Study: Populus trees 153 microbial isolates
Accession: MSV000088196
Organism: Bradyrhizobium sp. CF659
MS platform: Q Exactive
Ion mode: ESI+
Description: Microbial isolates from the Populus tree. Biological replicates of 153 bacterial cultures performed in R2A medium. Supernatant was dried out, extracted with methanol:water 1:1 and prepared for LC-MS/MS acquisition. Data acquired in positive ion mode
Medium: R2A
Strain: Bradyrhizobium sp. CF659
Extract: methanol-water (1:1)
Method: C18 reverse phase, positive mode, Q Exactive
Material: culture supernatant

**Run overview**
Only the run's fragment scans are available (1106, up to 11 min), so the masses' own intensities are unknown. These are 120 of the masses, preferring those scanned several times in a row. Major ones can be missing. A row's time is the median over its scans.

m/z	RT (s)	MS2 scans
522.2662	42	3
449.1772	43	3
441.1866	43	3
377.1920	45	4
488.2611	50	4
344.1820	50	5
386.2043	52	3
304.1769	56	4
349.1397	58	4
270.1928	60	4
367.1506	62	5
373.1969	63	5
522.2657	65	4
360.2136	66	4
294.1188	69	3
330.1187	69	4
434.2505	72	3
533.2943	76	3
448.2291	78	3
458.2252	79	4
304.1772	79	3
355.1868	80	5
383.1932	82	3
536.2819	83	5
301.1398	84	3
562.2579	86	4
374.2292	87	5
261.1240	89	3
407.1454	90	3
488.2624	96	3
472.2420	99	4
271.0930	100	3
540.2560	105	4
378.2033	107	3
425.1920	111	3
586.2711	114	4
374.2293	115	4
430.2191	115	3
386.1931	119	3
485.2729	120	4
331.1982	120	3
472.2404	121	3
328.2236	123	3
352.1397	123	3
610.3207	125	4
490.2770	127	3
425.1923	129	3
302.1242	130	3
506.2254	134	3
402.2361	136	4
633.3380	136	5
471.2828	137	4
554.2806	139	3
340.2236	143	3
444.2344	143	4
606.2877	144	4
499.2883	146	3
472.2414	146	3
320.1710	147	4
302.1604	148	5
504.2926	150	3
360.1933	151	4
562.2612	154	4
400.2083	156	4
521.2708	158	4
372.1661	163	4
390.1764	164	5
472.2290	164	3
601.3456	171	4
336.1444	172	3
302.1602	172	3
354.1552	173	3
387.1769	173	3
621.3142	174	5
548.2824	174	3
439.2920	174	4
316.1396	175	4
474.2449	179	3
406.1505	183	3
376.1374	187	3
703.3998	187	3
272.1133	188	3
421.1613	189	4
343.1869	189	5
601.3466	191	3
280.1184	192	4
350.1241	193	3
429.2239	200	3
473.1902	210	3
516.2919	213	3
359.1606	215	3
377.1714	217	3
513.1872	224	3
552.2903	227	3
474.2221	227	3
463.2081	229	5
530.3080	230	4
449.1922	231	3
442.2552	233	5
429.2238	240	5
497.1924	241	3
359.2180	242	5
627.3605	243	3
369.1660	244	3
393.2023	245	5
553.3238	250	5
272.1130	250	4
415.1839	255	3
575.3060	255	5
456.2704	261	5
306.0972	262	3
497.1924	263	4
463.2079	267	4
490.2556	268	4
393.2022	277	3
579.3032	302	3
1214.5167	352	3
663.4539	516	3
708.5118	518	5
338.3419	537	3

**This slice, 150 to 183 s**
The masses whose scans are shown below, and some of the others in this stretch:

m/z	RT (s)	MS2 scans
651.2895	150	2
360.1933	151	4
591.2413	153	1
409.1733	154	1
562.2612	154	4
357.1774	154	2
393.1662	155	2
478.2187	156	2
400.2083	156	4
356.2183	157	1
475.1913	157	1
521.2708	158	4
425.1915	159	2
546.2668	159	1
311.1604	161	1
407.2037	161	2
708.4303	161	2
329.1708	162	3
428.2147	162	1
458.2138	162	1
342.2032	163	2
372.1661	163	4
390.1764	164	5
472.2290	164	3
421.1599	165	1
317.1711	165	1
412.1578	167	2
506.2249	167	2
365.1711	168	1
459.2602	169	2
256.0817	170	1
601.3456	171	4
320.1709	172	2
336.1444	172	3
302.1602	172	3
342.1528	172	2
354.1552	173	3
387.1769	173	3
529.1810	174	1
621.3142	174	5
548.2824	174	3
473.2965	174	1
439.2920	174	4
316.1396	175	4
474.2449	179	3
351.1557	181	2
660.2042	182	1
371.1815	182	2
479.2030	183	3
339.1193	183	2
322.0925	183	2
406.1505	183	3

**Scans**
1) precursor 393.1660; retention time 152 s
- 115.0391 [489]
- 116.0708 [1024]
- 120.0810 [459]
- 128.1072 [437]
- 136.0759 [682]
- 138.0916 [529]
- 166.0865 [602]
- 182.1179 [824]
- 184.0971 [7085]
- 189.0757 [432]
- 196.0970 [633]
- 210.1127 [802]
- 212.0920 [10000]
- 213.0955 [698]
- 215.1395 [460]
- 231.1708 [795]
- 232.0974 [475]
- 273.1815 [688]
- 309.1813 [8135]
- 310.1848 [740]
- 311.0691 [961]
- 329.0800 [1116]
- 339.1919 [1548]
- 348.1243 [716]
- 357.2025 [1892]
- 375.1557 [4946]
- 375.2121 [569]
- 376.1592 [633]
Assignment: Likely formula C19H24N2O7 ([M+H]+, ion C19H25N2O7+). (p = 0.99). Likely class: Carboxylic acids and derivatives.
Fragment ions:
115.0391 = C5H7O3+
116.0708 = C5H10NO2+
120.0810 = C8H10N+
128.1072 = C7H14NO+
136.0759 = C8H10NO+
138.0916 = C8H12NO+
166.0865 = C9H12NO2+
182.1179 = C10H16NO2+
184.0971 = C9H14NO3+
189.0757 = C8H13O5+
196.0970 = C10H14NO3+
210.1127 = C11H16NO3+
212.0920 = C10H14NO4+
215.1395 = C10H19N2O3+
232.0974 = C13H14NO3+
309.1813 = C16H25N2O4+
375.1557 = C19H23N2O6+

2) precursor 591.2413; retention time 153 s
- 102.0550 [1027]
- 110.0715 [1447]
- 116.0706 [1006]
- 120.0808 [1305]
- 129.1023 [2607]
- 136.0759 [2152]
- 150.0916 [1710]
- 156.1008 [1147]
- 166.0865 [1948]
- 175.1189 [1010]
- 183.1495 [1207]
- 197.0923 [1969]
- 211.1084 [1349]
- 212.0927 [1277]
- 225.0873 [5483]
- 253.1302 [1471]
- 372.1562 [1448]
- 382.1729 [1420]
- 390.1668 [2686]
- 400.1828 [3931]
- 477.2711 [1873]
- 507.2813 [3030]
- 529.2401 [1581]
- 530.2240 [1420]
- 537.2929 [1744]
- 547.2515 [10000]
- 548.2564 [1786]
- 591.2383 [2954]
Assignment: Losses from the precursor: CO2 to 547.2515. Low-mass fragments fit 150.0916 C9H12NO+, 136.0759 C8H10NO+, 120.0808 C8H10N+, 116.0706 C5H10NO2+, 110.0715 C5H8N3+, 102.0550 C4H8NO2+. Commonly read as 136.0759 (tyrosine immonium), though other structures fit. No formula scored well. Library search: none.

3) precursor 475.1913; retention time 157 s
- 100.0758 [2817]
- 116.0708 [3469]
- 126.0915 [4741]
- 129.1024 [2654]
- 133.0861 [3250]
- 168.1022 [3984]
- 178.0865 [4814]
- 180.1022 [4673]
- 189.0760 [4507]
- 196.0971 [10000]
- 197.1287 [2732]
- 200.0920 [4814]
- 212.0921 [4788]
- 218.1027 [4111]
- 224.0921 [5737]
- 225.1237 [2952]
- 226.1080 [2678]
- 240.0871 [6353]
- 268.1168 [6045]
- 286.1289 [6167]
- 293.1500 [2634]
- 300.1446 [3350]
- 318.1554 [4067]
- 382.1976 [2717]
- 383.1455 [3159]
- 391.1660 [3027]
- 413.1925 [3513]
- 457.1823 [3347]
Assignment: Losses from the precursor: H2O to 457.1823. Tentative formulas, best first: C20H31N2O11+, score 0.52. Under C20H31N2O11+: assigned ions: 457.1823 C20H29N2O10+, 413.1925 C19H29N2O8+, 383.1455 C17H23N2O8+, 318.1554 C14H24NO7+, 300.1446 C14H22NO6+, 293.1500 C15H21N2O4+, 286.1289 C13H20NO6+, 240.0871 C11H14NO5+, 226.1080 C11H16NO4+, 225.1237 C11H17N2O3+, 224.0921 C11H14NO4+, 218.1027 C9H16NO5+, 212.0921 C10H14NO4+, 200.0920 C9H14NO4+, 197.1287 C10H17N2O2+, 196.0971 C10H14NO3+, 189.0760 C8H13O5+, 180.1022 C10H14NO2+, 178.0865 C10H12NO2+, 168.1022 C9H14NO2+, 133.0861 C6H13O3+, 126.0915 C7H12NO+, 116.0708 C5H10NO2+, 100.0758 C5H10NO+. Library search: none.

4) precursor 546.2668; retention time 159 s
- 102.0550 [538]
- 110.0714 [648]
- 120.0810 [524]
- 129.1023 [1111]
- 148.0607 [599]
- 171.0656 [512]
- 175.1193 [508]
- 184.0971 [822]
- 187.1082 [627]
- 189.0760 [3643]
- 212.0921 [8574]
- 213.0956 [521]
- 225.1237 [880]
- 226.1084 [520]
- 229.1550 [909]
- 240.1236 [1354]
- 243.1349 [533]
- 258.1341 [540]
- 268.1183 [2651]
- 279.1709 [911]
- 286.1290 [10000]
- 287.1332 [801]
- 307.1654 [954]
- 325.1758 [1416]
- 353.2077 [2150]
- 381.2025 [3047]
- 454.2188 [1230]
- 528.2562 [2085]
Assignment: Losses from the precursor: H2O to 528.2562. Low-mass fragments fit 171.0656 C8H11O4+, 148.0607 C5H10NO4+, 120.0810 C8H10N+, 110.0714 C5H8N3+, 102.0550 C4H8NO2+. Tentative formulas, best first: C24H40N3O11+, score 0.15. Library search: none.

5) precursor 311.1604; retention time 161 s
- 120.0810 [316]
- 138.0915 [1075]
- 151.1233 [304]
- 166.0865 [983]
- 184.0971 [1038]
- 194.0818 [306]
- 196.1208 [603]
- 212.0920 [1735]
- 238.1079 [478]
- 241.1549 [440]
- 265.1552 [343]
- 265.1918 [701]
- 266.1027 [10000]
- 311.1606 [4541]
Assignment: Best ion formula, uncertain: C15H23N2O5+. (p = 0.85).
Fragment ions:
138.0915 = C8H12NO+
166.0865 = C9H12NO2+
184.0971 = C9H14NO3+
212.0920 = C10H14NO4+
238.1079 = C12H16NO4+
241.1549 = C12H21N2O3+
266.1027 = C13H16NO5+
311.1606 = precursor

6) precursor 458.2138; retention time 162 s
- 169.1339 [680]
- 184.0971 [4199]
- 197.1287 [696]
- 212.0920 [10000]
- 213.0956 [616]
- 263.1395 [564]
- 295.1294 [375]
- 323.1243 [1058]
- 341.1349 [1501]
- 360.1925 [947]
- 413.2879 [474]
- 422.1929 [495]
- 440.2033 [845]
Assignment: Likely formula C20H31N3O9 ([M+H]+, ion C20H32N3O9+). (p = 0.95). Likely class: Carboxylic acids and derivatives.
Fragment ions:
169.1339 = C9H17N2O+
184.0971 = C9H14NO3+
197.1287 = C10H17N2O2+
212.0920 = C10H14NO4+
263.1395 = C14H19N2O3+
323.1243 = C15H19N2O6+
341.1349 = C15H21N2O7+
360.1925 = C19H26N3O4+
422.1929 = C20H28N3O7+
440.2033 = C20H30N3O8+

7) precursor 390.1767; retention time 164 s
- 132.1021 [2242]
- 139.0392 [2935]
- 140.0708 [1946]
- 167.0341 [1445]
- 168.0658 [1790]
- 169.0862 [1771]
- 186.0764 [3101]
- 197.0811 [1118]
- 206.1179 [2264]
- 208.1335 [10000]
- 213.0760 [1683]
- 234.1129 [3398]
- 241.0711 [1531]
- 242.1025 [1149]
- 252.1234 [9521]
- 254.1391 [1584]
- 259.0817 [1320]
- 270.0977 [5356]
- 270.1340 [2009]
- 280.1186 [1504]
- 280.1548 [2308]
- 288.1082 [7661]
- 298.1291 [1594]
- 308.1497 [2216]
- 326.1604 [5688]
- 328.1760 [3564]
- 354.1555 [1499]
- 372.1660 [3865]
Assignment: Ion formula C17H28NO9+; adduct and structure open. (p = 0.99). Likely class: Carboxylic acids and derivatives.
Fragment ions:
132.1021 = C6H14NO2+
139.0392 = C7H7O3+
140.0708 = C7H10NO2+
167.0341 = C8H7O4+
168.0658 = C8H10NO3+
169.0862 = C9H13O3+
186.0764 = C8H12NO4+
197.0811 = C10H13O4+
206.1179 = C12H16NO2+
208.1335 = C12H18NO2+
213.0760 = C10H13O5+
241.0711 = C11H13O6+
242.1025 = C11H16NO5+
252.1234 = C13H18NO4+
254.1391 = C13H20NO4+
259.0817 = C11H15O7+
270.0977 = C12H16NO6+
270.1340 = C13H20NO5+
280.1186 = C14H18NO5+
280.1548 = C15H22NO4+
288.1082 = C12H18NO7+
298.1291 = C14H20NO6+
308.1497 = C16H22NO5+
326.1604 = C16H24NO6+
328.1760 = C16H26NO6+
354.1555 = C17H24NO7+
372.1660 = C17H26NO8+

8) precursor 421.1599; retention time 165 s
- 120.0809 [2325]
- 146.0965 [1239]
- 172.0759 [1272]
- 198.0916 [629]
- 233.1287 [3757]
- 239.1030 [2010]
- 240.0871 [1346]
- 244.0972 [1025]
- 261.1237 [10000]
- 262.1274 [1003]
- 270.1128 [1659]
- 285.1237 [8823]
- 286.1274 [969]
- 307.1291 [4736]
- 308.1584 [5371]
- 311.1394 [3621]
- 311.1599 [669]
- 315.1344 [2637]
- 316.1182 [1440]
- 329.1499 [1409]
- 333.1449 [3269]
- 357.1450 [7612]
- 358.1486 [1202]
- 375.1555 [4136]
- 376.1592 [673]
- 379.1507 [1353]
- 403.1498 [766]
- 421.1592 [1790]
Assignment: Likely formula C20H24N2O8 ([M+H]+, ion C20H25N2O8+). (p = 0.96). Likely class: Carboxylic acids and derivatives.
Fragment ions:
120.0809 = C8H10N+
146.0965 = C10H12N+
172.0759 = C11H10NO+
198.0916 = C13H12NO+
233.1287 = C13H17N2O2+
239.1030 = C11H15N2O4+
240.0871 = C11H14NO5+
244.0972 = C14H14NO3+
261.1237 = C14H17N2O3+
270.1128 = C16H16NO3+
285.1237 = C16H17N2O3+
307.1291 = C15H19N2O5+
311.1394 = C18H19N2O3+
315.1344 = C17H19N2O4+
316.1182 = C17H18NO5+
329.1499 = C18H21N2O4+
333.1449 = C17H21N2O5+
357.1450 = C19H21N2O5+
375.1555 = C19H23N2O6+
379.1507 = C18H23N2O7+
403.1498 = C20H23N2O7+
421.1592 = precursor

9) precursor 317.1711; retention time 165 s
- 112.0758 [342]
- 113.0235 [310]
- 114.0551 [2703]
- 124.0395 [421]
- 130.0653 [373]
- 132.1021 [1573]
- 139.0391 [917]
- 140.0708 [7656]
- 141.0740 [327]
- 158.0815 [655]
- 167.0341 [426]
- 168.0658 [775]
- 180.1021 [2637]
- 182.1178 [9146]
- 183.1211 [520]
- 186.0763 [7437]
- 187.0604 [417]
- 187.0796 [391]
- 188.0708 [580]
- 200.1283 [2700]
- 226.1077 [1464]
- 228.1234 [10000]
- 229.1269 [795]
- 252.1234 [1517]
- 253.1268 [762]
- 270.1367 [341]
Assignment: Likely formula C14H24N2O6 ([M+H]+, ion C14H25N2O6+). (p = 0.97). Likely class: Carboxylic acids and derivatives.
Fragment ions:
114.0551 = C5H8NO2+
124.0395 = C6H6NO2+
132.1021 = C6H14NO2+
139.0391 = C7H7O3+
140.0708 = C7H10NO2+
158.0815 = C7H12NO3+
167.0341 = C8H7O4+
168.0658 = C8H10NO3+
180.1021 = C10H14NO2+
182.1178 = C10H16NO2+
186.0763 = C8H12NO4+
187.0604 = C8H11O5+
188.0708 = C11H10NO2+
200.1283 = C10H18NO3+
226.1077 = C11H16NO4+
228.1234 = C11H18NO4+
252.1234 = C13H18NO4+

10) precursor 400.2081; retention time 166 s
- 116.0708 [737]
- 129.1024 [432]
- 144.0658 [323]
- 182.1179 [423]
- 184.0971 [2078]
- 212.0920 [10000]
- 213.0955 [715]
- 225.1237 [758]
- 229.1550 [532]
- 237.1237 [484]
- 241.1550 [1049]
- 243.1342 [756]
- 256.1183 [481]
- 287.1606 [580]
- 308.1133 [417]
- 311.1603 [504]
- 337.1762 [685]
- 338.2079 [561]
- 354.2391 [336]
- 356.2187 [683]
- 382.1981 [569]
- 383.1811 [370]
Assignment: Likely formula C18H29N3O7 ([M+H]+, ion C18H30N3O7+). (p = 0.88).
Fragment ions:
116.0708 = C5H10NO2+
182.1179 = C10H16NO2+
184.0971 = C9H14NO3+
212.0920 = C10H14NO4+
225.1237 = C11H17N2O3+
229.1550 = C11H21N2O3+
237.1237 = C12H17N2O3+
241.1550 = C12H21N2O3+
243.1342 = C11H19N2O4+
256.1183 = C12H18NO5+
287.1606 = C13H23N2O5+
308.1133 = C15H18NO6+
311.1603 = C15H23N2O5+
337.1762 = C17H25N2O5+
338.2079 = C17H28N3O4+
356.2187 = C17H30N3O5+
382.1981 = C18H28N3O6+

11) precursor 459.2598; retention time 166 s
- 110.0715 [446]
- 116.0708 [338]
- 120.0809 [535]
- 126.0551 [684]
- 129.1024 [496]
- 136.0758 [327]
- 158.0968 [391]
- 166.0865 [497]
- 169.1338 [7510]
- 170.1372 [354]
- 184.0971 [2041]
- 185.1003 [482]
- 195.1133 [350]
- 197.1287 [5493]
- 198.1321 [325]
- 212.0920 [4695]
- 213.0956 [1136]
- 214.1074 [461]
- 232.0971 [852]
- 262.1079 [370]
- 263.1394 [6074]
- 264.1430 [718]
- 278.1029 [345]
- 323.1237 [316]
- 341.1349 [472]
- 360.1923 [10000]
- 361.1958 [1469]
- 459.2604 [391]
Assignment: Likely formula C24H34N4O5 ([M+H]+, ion C24H35N4O5+). (p = 0.97). Likely class: Polypeptides.
Fragment ions:
110.0715 = C5H8N3+
120.0809 = C8H10N+
126.0551 = C6H8NO2+
166.0865 = C9H12NO2+
169.1338 = C9H17N2O+
184.0971 = C9H14NO3+
197.1287 = C10H17N2O2+
212.0920 = C10H14NO4+
214.1074 = C10H16NO4+
232.0971 = C13H14NO3+
263.1394 = C14H19N2O3+
360.1923 = C19H26N3O4+
459.2604 = precursor
Ranked candidates for C24H34N4O5 [M+H]+:
CC(C)C(N)C(=O)N1CCCC1C(=O)N1CCCC1C(=O)NC(Cc1ccccc1)C(=O)O (in silico): 0.16
none of these: 0.84

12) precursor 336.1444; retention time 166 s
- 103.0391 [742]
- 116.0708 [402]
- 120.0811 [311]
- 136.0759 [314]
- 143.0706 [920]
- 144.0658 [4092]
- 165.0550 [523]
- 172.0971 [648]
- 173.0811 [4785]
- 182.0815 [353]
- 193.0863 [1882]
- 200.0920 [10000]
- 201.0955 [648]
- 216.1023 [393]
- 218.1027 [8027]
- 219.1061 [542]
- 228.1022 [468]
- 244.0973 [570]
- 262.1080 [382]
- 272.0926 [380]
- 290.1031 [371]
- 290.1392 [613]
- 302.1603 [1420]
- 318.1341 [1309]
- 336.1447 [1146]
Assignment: Likely formula C17H21NO6 ([M+H]+, ion C17H22NO6+). (p = 0.72).
Fragment ions:
103.0391 = C4H7O3+
116.0708 = C5H10NO2+
143.0706 = C7H11O3+
144.0658 = C6H10NO3+
165.0550 = C9H9O3+
172.0971 = C8H14NO3+
173.0811 = C8H13O4+
193.0863 = C11H13O3+
200.0920 = C9H14NO4+
218.1027 = C9H16NO5+
228.1022 = C14H14NO2+
244.0973 = C14H14NO3+
290.1392 = C16H20NO4+
318.1341 = C17H20NO5+
336.1447 = precursor

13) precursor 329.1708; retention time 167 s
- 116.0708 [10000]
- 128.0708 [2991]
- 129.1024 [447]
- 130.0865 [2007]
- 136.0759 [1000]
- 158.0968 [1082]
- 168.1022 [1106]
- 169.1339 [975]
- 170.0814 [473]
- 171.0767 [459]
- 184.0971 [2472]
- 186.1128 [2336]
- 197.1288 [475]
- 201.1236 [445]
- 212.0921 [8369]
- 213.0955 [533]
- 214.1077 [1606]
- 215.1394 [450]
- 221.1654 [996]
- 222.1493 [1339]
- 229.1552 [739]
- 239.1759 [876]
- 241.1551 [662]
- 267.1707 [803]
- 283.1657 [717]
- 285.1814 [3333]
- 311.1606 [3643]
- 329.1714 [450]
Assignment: Likely formula C15H24N2O6 ([M+H]+, ion C15H25N2O6+). (p = 0.87).
Fragment ions:
116.0708 = C5H10NO2+
128.0708 = C6H10NO2+
130.0865 = C6H12NO2+
136.0759 = C8H10NO+
158.0968 = C11H12N+
168.1022 = C9H14NO2+
169.1339 = C9H17N2O+
170.0814 = C8H12NO3+
171.0767 = C7H11N2O3+
184.0971 = C9H14NO3+
186.1128 = C9H16NO3+
197.1288 = C10H17N2O2+
201.1236 = C9H17N2O3+
212.0921 = C10H14NO4+
214.1077 = C10H16NO4+
215.1394 = C10H19N2O3+
221.1654 = C13H21N2O+
222.1493 = C13H20NO2+
229.1552 = C11H21N2O3+
239.1759 = C13H23N2O2+
241.1551 = C12H21N2O3+
267.1707 = C14H23N2O3+
283.1657 = C14H23N2O4+
285.1814 = C14H25N2O4+
311.1606 = C15H23N2O5+
329.1714 = precursor

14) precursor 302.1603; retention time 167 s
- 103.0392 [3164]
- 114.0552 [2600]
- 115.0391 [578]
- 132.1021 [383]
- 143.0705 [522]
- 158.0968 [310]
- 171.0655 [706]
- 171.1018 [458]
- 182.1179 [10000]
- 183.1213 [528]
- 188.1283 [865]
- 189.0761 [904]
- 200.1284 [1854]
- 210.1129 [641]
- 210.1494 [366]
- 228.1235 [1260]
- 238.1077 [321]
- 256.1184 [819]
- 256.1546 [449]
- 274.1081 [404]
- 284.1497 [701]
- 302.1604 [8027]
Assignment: Ion formula C14H24NO6+; adduct and structure open. (p = 0.99).
Fragment ions:
103.0392 = C4H7O3+
114.0552 = C5H8NO2+
115.0391 = C5H7O3+
143.0705 = C7H11O3+
171.0655 = C8H11O4+
171.1018 = C9H15O3+
182.1179 = C10H16NO2+
188.1283 = C9H18NO3+
189.0761 = C8H13O5+
200.1284 = C10H18NO3+
210.1129 = C11H16NO3+
228.1235 = C11H18NO4+
256.1184 = C12H18NO5+
256.1546 = C13H22NO4+
284.1497 = C14H22NO5+
302.1604 = precursor

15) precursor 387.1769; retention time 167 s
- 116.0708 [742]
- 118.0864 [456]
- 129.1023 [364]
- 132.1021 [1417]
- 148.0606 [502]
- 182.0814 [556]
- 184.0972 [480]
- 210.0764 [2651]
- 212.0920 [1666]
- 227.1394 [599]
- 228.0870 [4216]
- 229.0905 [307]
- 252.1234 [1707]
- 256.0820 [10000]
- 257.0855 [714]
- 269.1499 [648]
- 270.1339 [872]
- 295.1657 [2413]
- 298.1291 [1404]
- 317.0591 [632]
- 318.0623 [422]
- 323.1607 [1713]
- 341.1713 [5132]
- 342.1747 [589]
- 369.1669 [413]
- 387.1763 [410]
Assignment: Likely formula C17H26N2O8 ([M+H]+, ion C17H27N2O8+). (p = 0.97). Likely class: Carboxylic acids and derivatives.
Fragment ions:
116.0708 = C5H10NO2+
118.0864 = C5H12NO2+
132.1021 = C6H14NO2+
148.0606 = C5H10NO4+
182.0814 = C9H12NO3+
184.0972 = C9H14NO3+
210.0764 = C10H12NO4+
212.0920 = C10H14NO4+
227.1394 = C11H19N2O3+
228.0870 = C10H14NO5+
252.1234 = C13H18NO4+
256.0820 = C11H14NO6+
269.1499 = C13H21N2O4+
270.1339 = C13H20NO5+
295.1657 = C15H23N2O4+
298.1291 = C14H20NO6+
323.1607 = C16H23N2O5+
341.1713 = C16H25N2O6+
369.1669 = C17H25N2O7+
387.1763 = precursor

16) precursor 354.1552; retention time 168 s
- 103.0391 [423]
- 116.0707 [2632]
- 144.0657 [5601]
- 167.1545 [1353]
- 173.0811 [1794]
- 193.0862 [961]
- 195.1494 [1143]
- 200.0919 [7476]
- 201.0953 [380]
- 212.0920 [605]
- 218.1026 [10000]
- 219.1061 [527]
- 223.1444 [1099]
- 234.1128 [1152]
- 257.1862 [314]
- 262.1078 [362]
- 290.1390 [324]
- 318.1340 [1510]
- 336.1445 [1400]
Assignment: Likely formula C17H23NO7 ([M+H]+, ion C17H24NO7+). (p = 0.99). Likely class: Carboxylic acids and derivatives.
Fragment ions:
103.0391 = C4H7O3+
116.0707 = C5H10NO2+
144.0657 = C6H10NO3+
173.0811 = C8H13O4+
193.0862 = C11H13O3+
200.0919 = C9H14NO4+
212.0920 = C10H14NO4+
218.1026 = C9H16NO5+
234.1128 = C13H16NO3+
318.1340 = C17H20NO5+
336.1445 = C17H22NO6+

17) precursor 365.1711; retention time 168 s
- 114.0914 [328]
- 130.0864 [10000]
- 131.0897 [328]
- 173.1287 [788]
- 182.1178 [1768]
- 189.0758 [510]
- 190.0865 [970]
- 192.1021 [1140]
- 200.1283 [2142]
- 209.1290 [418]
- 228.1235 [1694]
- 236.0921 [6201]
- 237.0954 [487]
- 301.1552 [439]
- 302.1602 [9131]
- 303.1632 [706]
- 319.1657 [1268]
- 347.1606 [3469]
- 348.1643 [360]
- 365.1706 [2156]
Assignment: Likely formula C18H24N2O6 ([M+H]+, ion C18H25N2O6+). (p = 0.74).
Fragment ions:
130.0864 = C6H12NO2+
173.1287 = C8H17N2O2+
182.1178 = C10H16NO2+
189.0758 = C8H13O5+
190.0865 = C11H12NO2+
192.1021 = C11H14NO2+
200.1283 = C10H18NO3+
209.1290 = C11H17N2O2+
228.1235 = C11H18NO4+
236.0921 = C12H14NO4+
301.1552 = C17H21N2O3+
319.1657 = C17H23N2O4+
347.1606 = C18H23N2O5+
365.1706 = precursor

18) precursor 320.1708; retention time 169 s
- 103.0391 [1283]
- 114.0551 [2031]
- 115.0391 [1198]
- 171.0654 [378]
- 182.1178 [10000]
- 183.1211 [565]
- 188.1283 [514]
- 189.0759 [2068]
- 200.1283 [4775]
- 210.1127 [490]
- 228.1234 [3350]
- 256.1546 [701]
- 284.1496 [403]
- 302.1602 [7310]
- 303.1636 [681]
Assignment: Likely formula C14H25NO7 ([M+H]+, ion C14H26NO7+). (p = 1.00). Likely class: Carboxylic acids and derivatives.
Fragment ions:
103.0391 = C4H7O3+
114.0551 = C5H8NO2+
115.0391 = C5H7O3+
182.1178 = C10H16NO2+
188.1283 = C9H18NO3+
189.0759 = C8H13O5+
200.1283 = C10H18NO3+
210.1127 = C11H16NO3+
228.1234 = C11H18NO4+
256.1546 = C13H22NO4+
284.1496 = C14H22NO5+
302.1602 = C14H24NO6+

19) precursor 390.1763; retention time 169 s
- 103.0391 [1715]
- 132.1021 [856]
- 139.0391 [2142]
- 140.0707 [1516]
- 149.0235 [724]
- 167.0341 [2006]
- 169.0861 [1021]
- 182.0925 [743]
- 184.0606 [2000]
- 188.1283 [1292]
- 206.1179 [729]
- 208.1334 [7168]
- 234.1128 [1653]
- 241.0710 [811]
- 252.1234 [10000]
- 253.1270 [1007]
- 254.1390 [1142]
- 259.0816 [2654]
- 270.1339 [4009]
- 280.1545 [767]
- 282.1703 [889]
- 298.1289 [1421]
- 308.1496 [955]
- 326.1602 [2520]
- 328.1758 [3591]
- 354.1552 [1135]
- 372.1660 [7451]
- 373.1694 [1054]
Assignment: Ion formula C17H28NO9+; adduct and structure open. (p = 0.99). Likely class: Carboxylic acids and derivatives.
Fragment ions:
103.0391 = C4H7O3+
132.1021 = C6H14NO2+
139.0391 = C7H7O3+
140.0707 = C7H10NO2+
149.0235 = C8H5O3+
167.0341 = C8H7O4+
169.0861 = C9H13O3+
184.0606 = C8H10NO4+
188.1283 = C9H18NO3+
206.1179 = C12H16NO2+
208.1334 = C12H18NO2+
241.0710 = C11H13O6+
252.1234 = C13H18NO4+
254.1390 = C13H20NO4+
259.0816 = C11H15O7+
270.1339 = C13H20NO5+
280.1545 = C15H22NO4+
282.1703 = C15H24NO4+
298.1289 = C14H20NO6+
308.1496 = C16H22NO5+
326.1602 = C16H24NO6+
328.1758 = C16H26NO6+
354.1552 = C17H24NO7+
372.1660 = C17H26NO8+

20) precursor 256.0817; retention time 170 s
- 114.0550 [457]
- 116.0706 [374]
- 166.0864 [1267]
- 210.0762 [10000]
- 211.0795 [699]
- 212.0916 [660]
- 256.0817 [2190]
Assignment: Ion formula C11H14NO6+; adduct and structure open. (p = 1.00). Likely class: Carboxylic acids and derivatives.
Fragment ions:
114.0550 = C5H8NO2+
166.0864 = C9H12NO2+
210.0762 = C10H12NO4+
212.0916 = C10H14NO4+
256.0817 = precursor

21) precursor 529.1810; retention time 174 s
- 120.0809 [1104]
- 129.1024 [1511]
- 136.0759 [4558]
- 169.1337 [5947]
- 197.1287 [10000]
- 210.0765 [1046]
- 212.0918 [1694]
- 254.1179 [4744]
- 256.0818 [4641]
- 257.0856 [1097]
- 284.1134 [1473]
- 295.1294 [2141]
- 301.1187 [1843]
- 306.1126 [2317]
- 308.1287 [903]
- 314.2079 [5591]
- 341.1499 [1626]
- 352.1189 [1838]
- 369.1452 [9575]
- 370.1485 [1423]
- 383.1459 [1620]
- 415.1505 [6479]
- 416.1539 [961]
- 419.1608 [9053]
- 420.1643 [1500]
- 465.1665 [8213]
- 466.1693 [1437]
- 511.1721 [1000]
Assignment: Losses from the precursor: CH2O2 + H2O to 465.1665. Low-mass fragments fit 169.1337 C9H17N2O+, 136.0759 C8H10NO+, 120.0809 C8H10N+. Commonly read as 136.0759 (tyrosine immonium), though other structures fit. Tentative formulas, best first: C26H29N2O10+, score 0.49. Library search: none.

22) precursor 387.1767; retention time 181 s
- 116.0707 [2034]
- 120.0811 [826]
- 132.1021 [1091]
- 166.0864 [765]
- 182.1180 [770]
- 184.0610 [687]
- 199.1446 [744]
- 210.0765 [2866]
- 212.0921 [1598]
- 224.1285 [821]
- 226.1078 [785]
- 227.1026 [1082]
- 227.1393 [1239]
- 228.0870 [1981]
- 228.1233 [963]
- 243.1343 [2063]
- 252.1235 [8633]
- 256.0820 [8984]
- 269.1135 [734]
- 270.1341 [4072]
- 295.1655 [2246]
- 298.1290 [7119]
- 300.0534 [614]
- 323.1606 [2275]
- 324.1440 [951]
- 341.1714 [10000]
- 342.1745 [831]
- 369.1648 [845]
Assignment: Likely formula C17H26N2O8 ([M+H]+, ion C17H27N2O8+). (p = 0.96). Likely class: Carboxylic acids and derivatives.
Fragment ions:
116.0707 = C5H10NO2+
120.0811 = C8H10N+
132.1021 = C6H14NO2+
166.0864 = C9H12NO2+
182.1180 = C10H16NO2+
184.0610 = C8H10NO4+
199.1446 = C10H19N2O2+
210.0765 = C10H12NO4+
212.0921 = C10H14NO4+
224.1285 = C12H18NO3+
226.1078 = C11H16NO4+
227.1026 = C10H15N2O4+
227.1393 = C11H19N2O3+
228.0870 = C10H14NO5+
228.1233 = C11H18NO4+
243.1343 = C11H19N2O4+
252.1235 = C13H18NO4+
256.0820 = C11H14NO6+
269.1135 = C12H17N2O5+
270.1341 = C13H20NO5+
295.1655 = C15H23N2O4+
298.1290 = C14H20NO6+
323.1606 = C16H23N2O5+
324.1440 = C16H22NO6+
341.1714 = C16H25N2O6+
369.1648 = C17H25N2O7+

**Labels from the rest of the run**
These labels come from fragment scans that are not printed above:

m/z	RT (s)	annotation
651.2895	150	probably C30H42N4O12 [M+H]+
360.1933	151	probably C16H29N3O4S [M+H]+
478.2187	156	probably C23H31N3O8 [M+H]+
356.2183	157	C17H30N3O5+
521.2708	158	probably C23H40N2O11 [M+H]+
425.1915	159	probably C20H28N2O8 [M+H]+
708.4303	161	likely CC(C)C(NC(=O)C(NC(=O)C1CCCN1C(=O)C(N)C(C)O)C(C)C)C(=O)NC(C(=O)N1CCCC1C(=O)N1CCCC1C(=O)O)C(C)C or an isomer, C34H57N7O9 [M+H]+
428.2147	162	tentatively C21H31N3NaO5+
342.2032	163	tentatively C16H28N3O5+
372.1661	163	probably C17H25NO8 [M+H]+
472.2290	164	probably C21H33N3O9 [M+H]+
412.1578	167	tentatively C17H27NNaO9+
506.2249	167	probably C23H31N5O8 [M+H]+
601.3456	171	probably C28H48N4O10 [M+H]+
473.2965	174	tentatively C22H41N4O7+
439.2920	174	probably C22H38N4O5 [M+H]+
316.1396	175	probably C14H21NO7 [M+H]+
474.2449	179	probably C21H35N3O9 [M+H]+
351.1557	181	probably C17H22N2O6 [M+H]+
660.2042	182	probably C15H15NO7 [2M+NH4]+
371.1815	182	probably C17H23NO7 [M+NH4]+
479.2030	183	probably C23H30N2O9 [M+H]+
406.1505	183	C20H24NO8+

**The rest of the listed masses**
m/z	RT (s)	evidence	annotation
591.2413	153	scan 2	unlabelled
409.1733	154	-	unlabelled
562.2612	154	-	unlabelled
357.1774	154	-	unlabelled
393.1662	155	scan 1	probably C19H24N2O7 [M+H]+
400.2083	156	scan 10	probably C18H29N3O7 [M+H]+
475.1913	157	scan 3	unlabelled
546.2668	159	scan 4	unlabelled
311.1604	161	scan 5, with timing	probably [M+H-H2O]+ of the molecule that gives 329.1708 (C15H24N2O6)
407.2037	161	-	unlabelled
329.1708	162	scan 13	probably C15H24N2O6 [M+H]+
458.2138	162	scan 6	probably C20H31N3O9 [M+H]+
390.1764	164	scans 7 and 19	C17H28NO9+
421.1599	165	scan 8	probably C20H24N2O8 [M+H]+
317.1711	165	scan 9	probably C14H24N2O6 [M+H]+
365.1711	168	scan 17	probably C18H24N2O6 [M+H]+
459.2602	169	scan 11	probably C24H34N4O5 [M+H]+
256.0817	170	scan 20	C11H14NO6+
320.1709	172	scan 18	probably C14H25NO7 [M+H]+
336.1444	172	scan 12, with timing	probably [M+H-H2O]+ of the molecule that gives 354.1552 (C17H23NO7)
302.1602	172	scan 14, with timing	probably [M+H-H2O]+ of the molecule that gives 320.1709 (C14H25NO7)
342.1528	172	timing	probably [M+Na]+ of the molecule that gives 320.1709 (C14H25NO7)
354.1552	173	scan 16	probably C17H23NO7 [M+H]+
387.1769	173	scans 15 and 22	probably C17H26N2O8 [M+H]+
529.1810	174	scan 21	unlabelled
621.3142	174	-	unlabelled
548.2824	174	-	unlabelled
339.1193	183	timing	probably [M+NH4]+ of the molecule that gives 660.2042 (C15H15NO7)
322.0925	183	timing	probably [M+H]+ of the molecule that gives 660.2042 (C15H15NO7)

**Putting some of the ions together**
- At 162 s, 2 masses probably come from one molecule, C15H24N2O6: 329.1708 [M+H]+ and 311.1604 [M+H-H2O]+.
- At 172 s, 3 masses probably come from one molecule, C14H25NO7: 320.1709 [M+H]+, 342.1528 [M+Na]+ and 302.1602 [M+H-H2O]+.
- At 173 s, 2 masses probably come from one molecule, C17H23NO7: 354.1552 [M+H]+ and 336.1444 [M+H-H2O]+.
- At 182 s, 3 masses probably come from one molecule, C15H15NO7: 660.2042 [2M+NH4]+, 322.0925 [M+H]+ and 339.1193 [M+NH4]+.